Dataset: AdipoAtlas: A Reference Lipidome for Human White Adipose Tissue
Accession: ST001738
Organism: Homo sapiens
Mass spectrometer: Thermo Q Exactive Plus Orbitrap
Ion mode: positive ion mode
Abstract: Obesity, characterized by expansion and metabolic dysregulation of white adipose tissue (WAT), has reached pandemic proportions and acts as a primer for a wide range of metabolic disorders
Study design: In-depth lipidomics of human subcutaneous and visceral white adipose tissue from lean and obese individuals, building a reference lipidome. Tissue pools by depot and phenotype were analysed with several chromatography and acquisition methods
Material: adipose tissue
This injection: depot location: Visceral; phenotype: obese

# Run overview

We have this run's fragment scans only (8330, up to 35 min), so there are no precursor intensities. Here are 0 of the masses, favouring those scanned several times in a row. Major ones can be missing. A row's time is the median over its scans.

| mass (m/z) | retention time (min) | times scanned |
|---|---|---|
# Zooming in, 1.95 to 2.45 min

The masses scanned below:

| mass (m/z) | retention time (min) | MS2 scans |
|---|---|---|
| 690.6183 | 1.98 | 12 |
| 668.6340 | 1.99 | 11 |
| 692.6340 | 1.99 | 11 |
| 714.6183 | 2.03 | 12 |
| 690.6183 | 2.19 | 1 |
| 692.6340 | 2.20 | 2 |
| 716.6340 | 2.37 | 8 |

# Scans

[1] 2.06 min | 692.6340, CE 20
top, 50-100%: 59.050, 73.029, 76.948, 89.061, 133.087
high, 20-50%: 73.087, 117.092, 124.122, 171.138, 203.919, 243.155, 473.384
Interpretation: Likely formula C47H78O2 ([M+NH4]+, ion C47H82NO2+). A better scan would help confirm this.
Chance of each structure for C47H78O2 [M+NH4]+: CCCCCC=CCC=CCC=CCCCCC(=O)OC1CCC2(C)C(=CCC3C2CCC2(C)C(C(C)CCC(CC)C(C)C)CCC32)C1: 6% | none of these: 94%
Fragment ions: 59.050: C3H7O+ | 73.029: C3H5O2+ | 117.092: C6H13O2+ | 171.138: C10H19O2+

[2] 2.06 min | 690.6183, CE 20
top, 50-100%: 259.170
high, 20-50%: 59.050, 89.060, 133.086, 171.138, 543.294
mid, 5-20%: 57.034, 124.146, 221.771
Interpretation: Likely formula C47H76O2 ([M+NH4]+, ion C47H80NO2+).
Chance of each structure for C47H76O2 [M+NH4]+: CCC=CCC=CCC=CCC=CCCCCCC(=O)OC1CCC2(C)C(=CCC3C2CCC2(C)C(C(C)CCC(C)C(C)C)CCC32)C1: 36% | SE 29:1/18:4, CCC=CCC=CCC=CCC=CCCCCC(=O)OC1CCC2(C)C(=CCC3C2CCC2(C)C(C(C)CCC(CC)C(C)C)CCC32)C1: 13% | none of these: 51%
Fragment ions: 57.034: C3H5O+ | 59.050: C3H7O+ | 171.138: C10H19O2+ | 259.170: C17H23O2+

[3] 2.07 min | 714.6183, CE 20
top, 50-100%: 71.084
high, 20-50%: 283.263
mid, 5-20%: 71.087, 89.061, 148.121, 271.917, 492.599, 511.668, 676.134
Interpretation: Tentative composition C47H81NNaO2+. Another ion of the same compound would help confirm this. Some main peaks are unassigned, so the spectrum may be mixed.

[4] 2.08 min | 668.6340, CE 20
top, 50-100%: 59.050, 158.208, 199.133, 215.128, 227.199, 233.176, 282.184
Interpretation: Tentative composition C45H82NO2+.
Fragment ions: 59.050: C3H7O+ | 227.199: C14H27O2+

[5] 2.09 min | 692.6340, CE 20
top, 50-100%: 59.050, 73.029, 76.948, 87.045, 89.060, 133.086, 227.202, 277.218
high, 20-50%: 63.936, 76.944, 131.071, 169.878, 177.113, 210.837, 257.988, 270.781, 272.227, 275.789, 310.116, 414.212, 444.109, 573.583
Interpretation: Tentative composition C47H82NO2+. A better scan would help confirm this.

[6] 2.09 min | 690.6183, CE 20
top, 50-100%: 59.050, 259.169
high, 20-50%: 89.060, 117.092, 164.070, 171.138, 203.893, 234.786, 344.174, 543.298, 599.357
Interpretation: Tentative composition C47H80NO2+.
Fragment ions: 59.050: C3H7O+ | 117.092: C6H13O2+ | 164.070: C9H10NO2+ | 171.138: C10H19O2+ | 259.169: C17H23O2+

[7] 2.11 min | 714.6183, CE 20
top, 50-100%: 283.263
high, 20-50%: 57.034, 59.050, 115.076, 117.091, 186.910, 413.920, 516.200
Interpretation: Tentative composition C47H81NNaO2+. Another ion of the same compound would help confirm this.
Fragment ions: 57.034: C3H5O+ | 59.050: C3H7O+ | 115.076: C6H11O2+ | 117.091: C6H13O2+ | 283.263: C18H35O2+

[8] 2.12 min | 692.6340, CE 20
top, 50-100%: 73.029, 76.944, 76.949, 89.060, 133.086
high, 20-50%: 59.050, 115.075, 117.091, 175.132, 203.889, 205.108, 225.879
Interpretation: Tentative composition C47H82NO2+.

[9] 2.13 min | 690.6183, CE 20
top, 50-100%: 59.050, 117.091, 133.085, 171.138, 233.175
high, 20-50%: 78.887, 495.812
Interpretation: Tentative composition C47H80NO2+. A better scan would help confirm this.
Chance of each structure for C47H76O2 [M+NH4]+: CCC=CCC=CCC=CCC=CCCCCCC(=O)OC1CCC2(C)C(=CCC3C2CCC2(C)C(C(C)CCC(C)C(C)C)CCC32)C1: 23% | SE 29:1/18:4, CCC=CCC=CCC=CCC=CCCCCC(=O)OC1CCC2(C)C(=CCC3C2CCC2(C)C(C(C)CCC(CC)C(C)C)CCC32)C1: 8% | none of these: 69%
Fragment ions: 59.050: C3H7O+ | 117.091: C6H13O2+ | 171.138: C10H19O2+

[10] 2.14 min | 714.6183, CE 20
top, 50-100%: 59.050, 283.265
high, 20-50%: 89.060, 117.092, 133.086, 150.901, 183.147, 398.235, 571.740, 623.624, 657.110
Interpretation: Tentative composition C47H81NNaO2+. Another ion of the same compound would help confirm this.
Fragment ions: 59.050: C3H7O+ | 117.092: C6H13O2+ | 283.265: C18H35O2+

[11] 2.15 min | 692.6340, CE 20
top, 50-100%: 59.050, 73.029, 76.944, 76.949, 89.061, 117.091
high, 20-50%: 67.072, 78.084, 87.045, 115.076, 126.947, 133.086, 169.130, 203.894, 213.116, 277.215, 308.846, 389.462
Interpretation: Tentative composition C47H82NO2+.

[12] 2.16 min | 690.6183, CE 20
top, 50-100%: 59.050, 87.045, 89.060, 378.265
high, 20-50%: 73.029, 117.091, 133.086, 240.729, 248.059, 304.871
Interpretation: Tentative composition C47H80NO2+. A better scan would help confirm this.
Chance of each structure for C47H76O2 [M+NH4]+: CCC=CCC=CCC=CCC=CCCCCCC(=O)OC1CCC2(C)C(=CCC3C2CCC2(C)C(C(C)CCC(C)C(C)C)CCC32)C1: 23% | SE 29:1/18:4, CCC=CCC=CCC=CCC=CCCCCC(=O)OC1CCC2(C)C(=CCC3C2CCC2(C)C(C(C)CCC(CC)C(C)C)CCC32)C1: 8% | none of these: 69%
Fragment ions: 59.050: C3H7O+ | 73.029: C3H5O2+ | 87.045: C4H7O2+ | 117.091: C6H13O2+

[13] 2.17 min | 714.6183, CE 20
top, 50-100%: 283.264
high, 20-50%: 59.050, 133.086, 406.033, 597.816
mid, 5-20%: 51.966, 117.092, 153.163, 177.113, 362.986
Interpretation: Tentative composition C47H81NNaO2+. Another ion of the same compound would help confirm this.
Fragment ions: 59.050: C3H7O+ | 117.092: C6H13O2+ | 153.163: C11H21+ | 283.264: C18H35O2+

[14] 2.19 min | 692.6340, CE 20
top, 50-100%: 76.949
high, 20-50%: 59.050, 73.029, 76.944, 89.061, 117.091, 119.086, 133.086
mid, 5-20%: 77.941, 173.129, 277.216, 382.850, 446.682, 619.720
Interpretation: Tentative composition C47H82NO2+.

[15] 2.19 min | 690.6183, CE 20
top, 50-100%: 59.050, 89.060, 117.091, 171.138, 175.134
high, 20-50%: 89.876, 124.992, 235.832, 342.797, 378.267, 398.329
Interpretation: Tentative composition C47H80NO2+. A better scan would help confirm this.
Fragment ions: 59.050: C3H7O+ | 117.091: C6H13O2+ | 171.138: C10H19O2+

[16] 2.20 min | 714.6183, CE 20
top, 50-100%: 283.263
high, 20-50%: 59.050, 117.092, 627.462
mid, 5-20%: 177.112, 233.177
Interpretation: Tentative composition C47H81NNaO2+. Another ion of the same compound would help confirm this.
Fragment ions: 59.050: C3H7O+ | 117.092: C6H13O2+ | 283.263: C18H35O2+

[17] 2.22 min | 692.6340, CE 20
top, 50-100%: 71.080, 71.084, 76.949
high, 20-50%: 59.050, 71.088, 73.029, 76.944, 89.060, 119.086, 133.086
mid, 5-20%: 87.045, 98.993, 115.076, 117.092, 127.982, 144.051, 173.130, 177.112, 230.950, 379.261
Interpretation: Tentative composition C47H82NO2+. A better scan would help confirm this.
Fragment ions: 59.050: C3H7O+ | 71.084: C5H11+ | 73.029: C3H5O2+ | 87.045: C4H7O2+ | 115.076: C6H11O2+ | 117.092: C6H13O2+ | 119.086: C9H11+ | 379.261: C26H35O2+

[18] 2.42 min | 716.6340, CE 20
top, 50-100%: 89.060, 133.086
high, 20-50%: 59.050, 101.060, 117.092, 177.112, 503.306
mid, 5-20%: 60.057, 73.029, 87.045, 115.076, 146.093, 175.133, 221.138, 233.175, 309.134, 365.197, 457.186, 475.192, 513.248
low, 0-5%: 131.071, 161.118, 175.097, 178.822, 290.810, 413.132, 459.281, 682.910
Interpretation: Tentative composition C42H86NO7+. This spectrum alone may not be enough to confirm it.
Fragment ions: 59.050: C3H7O+ | 73.029: C3H5O2+ | 87.045: C4H7O2+ | 101.060: C5H9O2+ | 115.076: C6H11O2+ | 117.092: C6H13O2+ | 161.118: C8H17O3+ | 175.097: C8H15O4+

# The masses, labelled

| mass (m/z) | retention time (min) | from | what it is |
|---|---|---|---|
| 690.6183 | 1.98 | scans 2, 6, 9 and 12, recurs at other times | probably C47H76O2 [M+NH4]+ (perhaps background, or a peak's tail) |
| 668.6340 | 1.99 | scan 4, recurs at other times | tentatively C45H82NO2+ (perhaps background, or a peak's tail) |
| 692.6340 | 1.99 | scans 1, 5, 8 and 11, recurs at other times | probably C47H78O2 [M+NH4]+ (perhaps background, or a peak's tail) |
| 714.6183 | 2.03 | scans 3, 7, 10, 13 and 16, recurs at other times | tentatively C47H81NNaO2+ (the spectrum may be mixed) (perhaps background, or a peak's tail) |
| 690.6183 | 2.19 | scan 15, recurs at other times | tentatively C47H80NO2+ (perhaps background, or a peak's tail) |
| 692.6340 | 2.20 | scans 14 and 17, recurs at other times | tentatively C47H82NO2+ (perhaps background, or a peak's tail) |
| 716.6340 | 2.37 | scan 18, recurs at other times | tentatively C42H86NO7+ (perhaps background, or a peak's tail) |